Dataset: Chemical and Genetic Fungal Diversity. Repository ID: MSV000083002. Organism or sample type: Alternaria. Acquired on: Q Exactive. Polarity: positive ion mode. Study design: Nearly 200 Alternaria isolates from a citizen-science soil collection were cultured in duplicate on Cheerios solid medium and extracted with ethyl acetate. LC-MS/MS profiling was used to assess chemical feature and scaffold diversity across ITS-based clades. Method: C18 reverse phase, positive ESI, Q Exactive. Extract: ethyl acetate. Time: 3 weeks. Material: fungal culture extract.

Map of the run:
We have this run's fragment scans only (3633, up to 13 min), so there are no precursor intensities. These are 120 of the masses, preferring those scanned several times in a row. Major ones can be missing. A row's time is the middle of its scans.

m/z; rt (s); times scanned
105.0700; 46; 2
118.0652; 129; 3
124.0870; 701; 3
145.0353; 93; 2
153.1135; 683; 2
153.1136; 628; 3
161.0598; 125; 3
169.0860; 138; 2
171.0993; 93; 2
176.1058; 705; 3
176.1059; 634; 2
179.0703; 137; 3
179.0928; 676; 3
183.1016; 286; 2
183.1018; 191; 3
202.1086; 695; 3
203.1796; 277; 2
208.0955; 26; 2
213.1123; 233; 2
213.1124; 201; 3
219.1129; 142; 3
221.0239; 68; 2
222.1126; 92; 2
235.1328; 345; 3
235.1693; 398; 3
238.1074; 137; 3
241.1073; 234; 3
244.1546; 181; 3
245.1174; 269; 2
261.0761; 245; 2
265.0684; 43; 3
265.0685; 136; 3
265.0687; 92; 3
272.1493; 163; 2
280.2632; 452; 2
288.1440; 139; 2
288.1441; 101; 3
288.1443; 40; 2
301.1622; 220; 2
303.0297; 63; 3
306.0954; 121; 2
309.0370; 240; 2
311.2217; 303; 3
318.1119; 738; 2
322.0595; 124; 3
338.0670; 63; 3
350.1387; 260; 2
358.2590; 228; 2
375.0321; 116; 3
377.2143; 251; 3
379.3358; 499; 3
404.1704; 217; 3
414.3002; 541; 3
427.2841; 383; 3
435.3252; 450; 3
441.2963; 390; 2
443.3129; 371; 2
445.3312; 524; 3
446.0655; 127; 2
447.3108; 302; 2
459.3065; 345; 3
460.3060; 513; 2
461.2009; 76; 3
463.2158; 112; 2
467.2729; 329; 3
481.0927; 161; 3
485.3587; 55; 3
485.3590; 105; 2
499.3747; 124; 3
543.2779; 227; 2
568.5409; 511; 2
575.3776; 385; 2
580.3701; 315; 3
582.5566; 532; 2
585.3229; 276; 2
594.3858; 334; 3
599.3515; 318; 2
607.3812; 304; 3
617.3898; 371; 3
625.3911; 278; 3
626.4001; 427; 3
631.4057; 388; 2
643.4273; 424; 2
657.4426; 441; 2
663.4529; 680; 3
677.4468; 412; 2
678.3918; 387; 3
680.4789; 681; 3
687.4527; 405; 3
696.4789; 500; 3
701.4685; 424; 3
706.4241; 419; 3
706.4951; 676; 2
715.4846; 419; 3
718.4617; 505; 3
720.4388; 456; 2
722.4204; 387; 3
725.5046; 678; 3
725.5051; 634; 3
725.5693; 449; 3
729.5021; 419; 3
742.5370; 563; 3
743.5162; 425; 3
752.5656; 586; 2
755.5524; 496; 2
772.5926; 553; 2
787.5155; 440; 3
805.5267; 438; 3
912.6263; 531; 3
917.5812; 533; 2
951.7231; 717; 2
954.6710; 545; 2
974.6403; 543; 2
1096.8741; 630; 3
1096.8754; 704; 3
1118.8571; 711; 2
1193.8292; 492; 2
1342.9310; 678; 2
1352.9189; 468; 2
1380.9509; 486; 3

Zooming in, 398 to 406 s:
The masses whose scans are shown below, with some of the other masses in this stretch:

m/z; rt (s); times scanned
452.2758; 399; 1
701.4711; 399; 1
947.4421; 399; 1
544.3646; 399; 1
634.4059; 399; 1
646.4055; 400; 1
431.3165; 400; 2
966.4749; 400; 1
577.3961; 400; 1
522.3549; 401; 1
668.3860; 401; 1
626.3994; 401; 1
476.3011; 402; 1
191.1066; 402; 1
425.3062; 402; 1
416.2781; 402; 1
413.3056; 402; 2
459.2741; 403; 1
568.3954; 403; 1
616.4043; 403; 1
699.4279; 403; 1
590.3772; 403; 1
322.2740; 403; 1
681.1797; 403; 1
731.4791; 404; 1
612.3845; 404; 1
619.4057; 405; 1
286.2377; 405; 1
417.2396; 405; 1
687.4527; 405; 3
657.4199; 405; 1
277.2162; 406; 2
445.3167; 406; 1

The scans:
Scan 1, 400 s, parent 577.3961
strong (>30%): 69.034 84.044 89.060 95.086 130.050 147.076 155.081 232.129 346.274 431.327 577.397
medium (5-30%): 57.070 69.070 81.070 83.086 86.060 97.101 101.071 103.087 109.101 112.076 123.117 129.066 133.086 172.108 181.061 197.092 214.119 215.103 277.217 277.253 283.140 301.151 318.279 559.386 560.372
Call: C31H53N4O6+; most likely C31H52N4O6 as [M+H]+. No structure assigned. Confidence 0.75.
Annotated peaks:
57.070 C4H9+
69.034 C4H5O+
69.070 C5H9+
81.070 C6H9+
83.086 C6H11+
84.044 C4H6NO+
86.060 C4H8NO+
95.086 C7H11+
97.101 C7H13+
101.071 C4H9N2O+
103.087 C4H11N2O+
109.101 C8H13+
112.076 C6H10NO+
123.117 C9H15+
129.066 C5H9N2O2+
130.050 C5H8NO3+
147.076 C5H11N2O3+
155.081 C7H11N2O2+
172.108 C7H14N3O2+
181.061 C8H9N2O3+
197.092 C9H13N2O3+
214.119 C9H16N3O3+
215.103 C9H15N2O4+
232.129 C9H18N3O4+
277.217 C18H29O2+
277.253 C19H33O+
283.140 C12H19N4O4+
301.151 C12H21N4O5+
318.279 C21H36NO+
346.274 C22H36NO2+
431.327 C26H43N2O3+
559.386 C31H51N4O5+ (H2O lost)
577.397 precursor

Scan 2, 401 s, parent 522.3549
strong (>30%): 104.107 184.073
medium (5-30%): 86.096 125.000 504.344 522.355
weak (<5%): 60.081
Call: Lipid: LPC 18:1 (C26H52NO7P, [M+H]+).
Annotated peaks:
60.081 C3H10N+
86.096 C5H12N+
104.107 C5H14NO+
125.000 C2H6O4P+
184.073 C5H15NO4P+
504.344 C26H51NO6P+ (H2O lost)
522.355 precursor

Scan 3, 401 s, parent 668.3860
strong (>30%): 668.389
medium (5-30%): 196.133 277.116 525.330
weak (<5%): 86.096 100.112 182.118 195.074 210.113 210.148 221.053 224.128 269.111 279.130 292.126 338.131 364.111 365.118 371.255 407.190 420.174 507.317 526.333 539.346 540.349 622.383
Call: C35H55N3NaO8+; most likely C35H55N3O8 as [M+Na]+. No structure assigned. This ion alone may not settle the call. Confidence 0.86.
Annotated peaks:
86.096 C5H12N+
100.112 C6H14N+
182.118 C10H16NO2+
195.074 C7H12N2NaO3+
196.133 C11H18NO2+
210.113 C11H16NO3+
210.148 C12H20NO2+
221.053 C8H10N2NaO4+
224.128 C12H18NO3+
269.111 C10H18N2NaO5+
277.116 C12H18N2NaO4+
279.130 C12H20N2NaO4+
292.126 C12H19N3NaO4+
338.131 C13H21N3NaO6+
420.174 C18H27N3NaO7+
525.330 C29H46N2NaO5+
539.346 C30H48N2NaO5+
540.349 C27H51NNaO8+
622.383 C34H53N3NaO6+ (CH2O2 lost)
668.389 precursor

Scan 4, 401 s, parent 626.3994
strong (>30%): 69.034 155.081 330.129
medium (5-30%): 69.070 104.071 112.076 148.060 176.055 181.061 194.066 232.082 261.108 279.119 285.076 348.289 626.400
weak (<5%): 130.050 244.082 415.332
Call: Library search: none. No formula scored well. Fragments with one fitting formula: 155.081 C7H11N2O2+, 112.076 C6H10NO+, 104.071 C4H10NO2+, 69.070 C5H9+, 69.034 C4H5O+.

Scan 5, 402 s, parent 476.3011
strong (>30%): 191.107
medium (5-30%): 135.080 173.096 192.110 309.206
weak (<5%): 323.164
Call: Likely CCCCOCCOCC(O)COc1ccc(C(C)(C)c2ccc(OCC3CO3)cc2)cc1 (C27H38O6, [M+NH4]+). Confidence 0.78. Likely class: Benzene and substituted derivatives.
Annotated peaks:
135.080 C9H11O+
173.096 C12H13O+
191.107 C12H15O2+
309.206 C18H29O4+
Chance of each structure for C27H38O6 [M+NH4]+:
CCCCOCCOCC(O)COc1ccc(C(C)(C)c2ccc(OCC3CO3)cc2)cc1 78%
none of these 22%

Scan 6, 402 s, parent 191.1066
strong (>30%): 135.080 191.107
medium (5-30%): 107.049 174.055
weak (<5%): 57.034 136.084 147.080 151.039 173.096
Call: Ion formula C12H15O2+; adduct and structure open. Confidence 1.00.
Annotated peaks:
57.034 C3H5O+
107.049 C7H7O+ (C5H8O lost)
135.080 C9H11O+ (C3H4O lost)
147.080 C10H11O+ (C2H4O lost)
173.096 C12H13O+ (H2O lost)
191.107 precursor

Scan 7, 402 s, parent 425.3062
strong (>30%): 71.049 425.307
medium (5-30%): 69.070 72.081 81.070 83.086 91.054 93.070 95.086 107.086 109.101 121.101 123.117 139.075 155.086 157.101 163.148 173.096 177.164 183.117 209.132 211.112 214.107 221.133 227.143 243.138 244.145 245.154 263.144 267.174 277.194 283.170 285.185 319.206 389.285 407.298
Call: Best ion formula, uncertain: C28H41O3+. A better scan would help confirm this. Confidence 0.88.
Annotated peaks:
69.070 C5H9+
71.049 C4H7O+
81.070 C6H9+
83.086 C6H11+
91.054 C7H7+
93.070 C7H9+
95.086 C7H11+
107.086 C8H11+
109.101 C8H13+
121.101 C9H13+
123.117 C9H15+
139.075 C8H11O2+
155.086 C12H11+
157.101 C12H13+
163.148 C12H19+
173.096 C12H13O+
177.164 C13H21+
183.117 C14H15+
209.132 C16H17+
211.112 C15H15O+
221.133 C17H17+
227.143 C16H19O+
243.138 C16H19O2+
245.154 C16H21O2+
267.174 C19H23O+
277.194 C21H25+
283.170 C19H23O2+
285.185 C19H25O2+
389.285 C28H37O+ (2 H2O lost)
425.307 precursor

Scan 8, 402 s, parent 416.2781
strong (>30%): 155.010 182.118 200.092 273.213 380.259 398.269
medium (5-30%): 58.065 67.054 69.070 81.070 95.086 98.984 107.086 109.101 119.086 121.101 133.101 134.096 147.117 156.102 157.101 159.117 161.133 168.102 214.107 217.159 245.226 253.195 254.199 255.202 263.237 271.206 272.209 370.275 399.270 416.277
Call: C25H38NO4+; most likely C25H37NO4 as [M+H]+. No structure assigned. Confidence 0.95.
Annotated peaks:
58.065 C3H8N+
67.054 C5H7+
69.070 C5H9+
81.070 C6H9+
95.086 C7H11+
107.086 C8H11+
109.101 C8H13+
119.086 C9H11+
121.101 C9H13+
133.101 C10H13+
134.096 C9H12N+
147.117 C11H15+
156.102 C8H14NO2+
157.101 C12H13+
159.117 C12H15+
161.133 C12H17+
168.102 C9H14NO2+
182.118 C10H16NO2+
200.092 C9H14NO4+
214.107 C10H16NO4+
217.159 C15H21O+
245.226 C18H29+
253.195 C19H25+
263.237 C18H31O+
271.206 C19H27O+
370.275 C24H36NO2+ (CH2O2 lost)
380.259 C25H34NO2+ (2 H2O lost)
398.269 C25H36NO3+ (H2O lost)
416.277 precursor
Chance of each structure for C25H37NO4 [M+H]+:
CC1CC(C)C2C(C=CC(C3(C)OC3C)C2C(=O)C2=C(O)C(C(C)C)N(C)C2=O)C1 17%
none of these 83%

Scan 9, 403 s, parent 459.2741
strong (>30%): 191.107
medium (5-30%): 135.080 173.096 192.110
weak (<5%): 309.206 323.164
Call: Elutes with scan 5, and together they fit one molecule, C27H38O6, as [M+NH4]+ there and [M+H]+ here. Likely CCCCOCCOCC(O)COc1ccc(C(C)(C)c2ccc(OCC3CO3)cc2)cc1 (C27H38O6, [M+H]+). Confidence 0.71. Likely class: Benzene and substituted derivatives.
Annotated peaks:
135.080 C9H11O+
173.096 C12H13O+
191.107 C12H15O2+
309.206 C18H29O4+
Chance of each structure for C27H38O6 [M+H]+:
CCCCOCCOCC(O)COc1ccc(C(C)(C)c2ccc(OCC3CO3)cc2)cc1 71%
none of these 29%

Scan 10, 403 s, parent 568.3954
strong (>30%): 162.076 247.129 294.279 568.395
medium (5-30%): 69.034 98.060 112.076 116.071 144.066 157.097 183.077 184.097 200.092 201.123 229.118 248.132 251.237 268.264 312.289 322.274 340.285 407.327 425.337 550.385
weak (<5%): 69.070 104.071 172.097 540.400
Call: C30H54N3O7+; most likely C30H53N3O7 as [M+H]+. No structure assigned. Confidence 0.98.
Annotated peaks:
69.034 C4H5O+
69.070 C5H9+
98.060 C5H8NO+
104.071 C4H10NO2+
112.076 C6H10NO+
116.071 C5H10NO2+
144.066 C6H10NO3+
157.097 C7H13N2O2+
162.076 C6H12NO4+
172.097 C8H14NO3+
183.077 C8H11N2O3+
184.097 C9H14NO3+
200.092 C9H14NO4+
201.123 C9H17N2O3+
229.118 C10H17N2O4+
247.129 C10H19N2O5+
251.237 C17H31O+
268.264 C17H34NO+
294.279 C19H36NO+
312.289 C19H38NO2+
322.274 C20H36NO2+
340.285 C20H38NO3+
407.327 C24H43N2O3+
425.337 C24H45N2O4+
540.400 C29H54N3O6+ (CO lost)
550.385 C30H52N3O6+ (H2O lost)
568.395 precursor

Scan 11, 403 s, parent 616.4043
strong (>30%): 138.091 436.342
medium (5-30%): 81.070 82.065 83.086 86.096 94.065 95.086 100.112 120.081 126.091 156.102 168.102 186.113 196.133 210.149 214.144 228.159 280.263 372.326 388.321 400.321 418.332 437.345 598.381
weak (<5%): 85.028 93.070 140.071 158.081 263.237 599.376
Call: C32H58NO10+; most likely C32H57NO10 as [M+H]+. No structure assigned. Confidence 0.86.
Annotated peaks:
81.070 C6H9+
82.065 C5H8N+
83.086 C6H11+
85.028 C4H5O2+
86.096 C5H12N+
93.070 C7H9+
94.065 C6H8N+
95.086 C7H11+
100.112 C6H14N+
120.081 C8H10N+
126.091 C7H12NO+
138.091 C8H12NO+
140.071 C7H10NO2+
156.102 C8H14NO2+
158.081 C7H12NO3+
168.102 C9H14NO2+
186.113 C9H16NO3+
196.133 C11H18NO2+
210.149 C12H20NO2+
214.144 C11H20NO3+
228.159 C12H22NO3+
263.237 C18H31O+
280.263 C18H34NO+
372.326 C25H42NO+
388.321 C25H42NO2+
418.332 C26H44NO3+
436.342 C26H46NO4+

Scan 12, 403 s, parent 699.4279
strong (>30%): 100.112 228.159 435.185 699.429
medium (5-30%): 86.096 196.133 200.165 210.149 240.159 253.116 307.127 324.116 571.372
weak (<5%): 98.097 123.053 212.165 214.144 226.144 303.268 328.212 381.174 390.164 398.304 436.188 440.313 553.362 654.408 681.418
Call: Best ion formula, uncertain: C36H60N4NaO8+. This ion alone may not settle the call. Confidence 0.63.
Annotated peaks:
86.096 C5H12N+
98.097 C6H12N+
100.112 C6H14N+
123.053 C4H8N2NaO+
196.133 C11H18NO2+
200.165 C11H22NO2+
210.149 C12H20NO2+
212.165 C12H22NO2+
214.144 C11H20NO3+
226.144 C12H20NO3+
228.159 C12H22NO3+
240.159 C13H22NO3+
253.116 C10H18N2NaO4+
303.268 C21H35O+
307.127 C13H20N2NaO5+
324.116 C12H19N3NaO6+
328.212 C17H30NO5+
381.174 C15H26N4NaO6+
390.164 C17H25N3NaO6+
435.185 C18H28N4NaO7+
654.408 C35H57N3NaO7+ (CH3NO lost)
681.418 C36H58N4NaO7+ (H2O lost)
699.429 precursor

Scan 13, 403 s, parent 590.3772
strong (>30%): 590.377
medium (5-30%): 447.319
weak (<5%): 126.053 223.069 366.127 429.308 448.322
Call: Elutes with scan 10, and together they fit one molecule, C30H53N3O7, as [M+H]+ there and [M+Na]+ here. That would make the ion C30H53N3NaO7+.
Annotated peaks:
126.053 C4H9NNaO2+
223.069 C8H12N2NaO4+
366.127 C14H21N3NaO7+
429.308 C24H42N2NaO3+
447.319 C24H44N2NaO4+
590.377 precursor

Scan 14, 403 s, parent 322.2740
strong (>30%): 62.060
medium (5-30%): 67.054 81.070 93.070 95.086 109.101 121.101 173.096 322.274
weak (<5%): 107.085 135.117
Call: A weak lead: NAE 18:3, C20H35NO2, [M+H]+. Confidence 0.97.
Annotated peaks:
62.060 C2H8NO+
67.054 C5H7+
81.070 C6H9+
93.070 C7H9+
95.086 C7H11+
107.085 C8H11+
109.101 C8H13+
121.101 C9H13+
135.117 C10H15+
173.096 C12H13O+
322.274 precursor

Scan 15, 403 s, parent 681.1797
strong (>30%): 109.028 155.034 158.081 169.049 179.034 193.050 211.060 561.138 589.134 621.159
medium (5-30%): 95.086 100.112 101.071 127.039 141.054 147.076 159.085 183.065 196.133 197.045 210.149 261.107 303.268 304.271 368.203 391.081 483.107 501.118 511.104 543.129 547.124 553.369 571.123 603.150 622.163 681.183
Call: C34H33O15+; most likely C34H32O15 as [M+H]+. No structure assigned. Confidence 0.89. Likely class: Benzopyrans.
Annotated peaks:
95.086 C7H11+
109.028 C6H5O2+
127.039 C6H7O3+
141.054 C7H9O3+
155.034 C7H7O4+
169.049 C8H9O4+
179.034 C9H7O4+
183.065 C9H11O4+
193.050 C10H9O4+
197.045 C9H9O5+
211.060 C10H11O5+
391.081 C22H15O7+
483.107 C28H19O8+
501.118 C28H21O9+
543.129 C30H23O10+
547.124 C29H23O11+
561.138 C30H25O11+
571.123 C31H23O11+
589.134 C31H25O12+ (C3H8O3 lost)
603.150 C32H27O12+ (C2H6O3 lost)
621.159 C32H29O13+ (C2H4O2 lost)
681.183 precursor
Chance of each structure for C34H32O15 [M+H]+:
COC(=O)C12Oc3c(c(O)cc(C)c3-c3ccc4c(c3O)C(=O)C3C(=O)CC(C)C(O)C3(C(=O)OC)O4)C(=O)C1C(=O)CCC2OC(C)=O 20%
COC(=O)C12Oc3cc(C)c(-c4ccc(O)c5c4OC4(C(=O)OC)C(C(=O)CC(C)C4OC(C)=O)C5=O)c(O)c3C(=O)C1C(=O)CCC2O 11%
none of these 69%

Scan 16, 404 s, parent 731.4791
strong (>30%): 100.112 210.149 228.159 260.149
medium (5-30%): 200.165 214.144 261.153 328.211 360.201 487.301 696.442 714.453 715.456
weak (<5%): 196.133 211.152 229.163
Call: C36H67N4O11+; most likely C36H63N3O11 as [M+NH4]+. No structure assigned. Confidence 0.99. Likely class: Peptidomimetics.
Annotated peaks:
100.112 C6H14N+
196.133 C11H18NO2+
200.165 C11H22NO2+
210.149 C12H20NO2+
214.144 C11H20NO3+
228.159 C12H22NO3+
260.149 C12H22NO5+
328.211 C17H30NO5+
360.201 C17H30NO7+
487.301 C24H43N2O8+
696.442 C36H62N3O10+ (H2O + NH3 lost)
714.453 C36H64N3O11+ (NH3 lost)

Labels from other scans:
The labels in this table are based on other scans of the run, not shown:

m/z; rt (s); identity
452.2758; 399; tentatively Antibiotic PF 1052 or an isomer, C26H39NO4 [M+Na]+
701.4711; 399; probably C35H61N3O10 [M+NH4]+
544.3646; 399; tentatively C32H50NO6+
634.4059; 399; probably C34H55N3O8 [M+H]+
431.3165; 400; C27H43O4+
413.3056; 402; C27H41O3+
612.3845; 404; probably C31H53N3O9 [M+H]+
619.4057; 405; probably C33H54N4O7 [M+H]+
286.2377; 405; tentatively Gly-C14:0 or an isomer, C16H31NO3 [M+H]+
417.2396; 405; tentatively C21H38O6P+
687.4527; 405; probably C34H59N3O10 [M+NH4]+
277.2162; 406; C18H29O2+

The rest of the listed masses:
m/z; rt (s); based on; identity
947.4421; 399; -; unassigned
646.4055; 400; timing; probably [M+H]+ of the molecule that gives 668.3860 (C35H55N3O8)
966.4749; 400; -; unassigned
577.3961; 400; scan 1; probably C31H52N4O6 [M+H]+
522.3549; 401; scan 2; LPC 18:1, C26H52NO7P [M+H]+
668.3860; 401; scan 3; probably C35H55N3O8 [M+Na]+
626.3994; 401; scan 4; unassigned
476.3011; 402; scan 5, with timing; probably [M+NH4]+ of the molecule that gives 459.2741 (C27H38O6), usually a lab contaminant
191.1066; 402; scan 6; C12H15O2+
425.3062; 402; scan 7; tentatively C28H41O3+
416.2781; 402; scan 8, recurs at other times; probably C25H37NO4 [M+H]+ (perhaps background, or a peak's tail)
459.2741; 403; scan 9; likely CCCCOCCOCC(O)COc1ccc(C(C)(C)c2ccc(OCC3CO3)cc2)cc1, C27H38O6 [M+H]+, usually a lab contaminant
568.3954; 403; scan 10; probably C30H53N3O7 [M+H]+
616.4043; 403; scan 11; probably C32H57NO10 [M+H]+
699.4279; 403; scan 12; tentatively C36H60N4NaO8+
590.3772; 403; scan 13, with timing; probably [M+Na]+ of the molecule that gives 568.3954 (C30H53N3O7)
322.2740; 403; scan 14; tentatively NAE 18:3, C20H35NO2 [M+H]+
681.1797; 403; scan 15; probably C34H32O15 [M+H]+
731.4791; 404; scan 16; probably C36H63N3O11 [M+NH4]+
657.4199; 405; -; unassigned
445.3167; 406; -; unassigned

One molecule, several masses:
- At 401 s, 2 masses probably come from one molecule, C35H55N3O8: 668.3860 [M+Na]+ and 646.4055 [M+H]+.
- At 403 s, 2 masses probably come from one molecule, likely CCCCOCCOCC(O)COc1ccc(C(C)(C)c2ccc(OCC3CO3)cc2)cc1 (C27H38O6), usually a lab contaminant: 459.2741 [M+H]+ and 476.3011 [M+NH4]+.
- At 403 s, 2 masses probably come from one molecule, C30H53N3O7: 568.3954 [M+H]+ and 590.3772 [M+Na]+.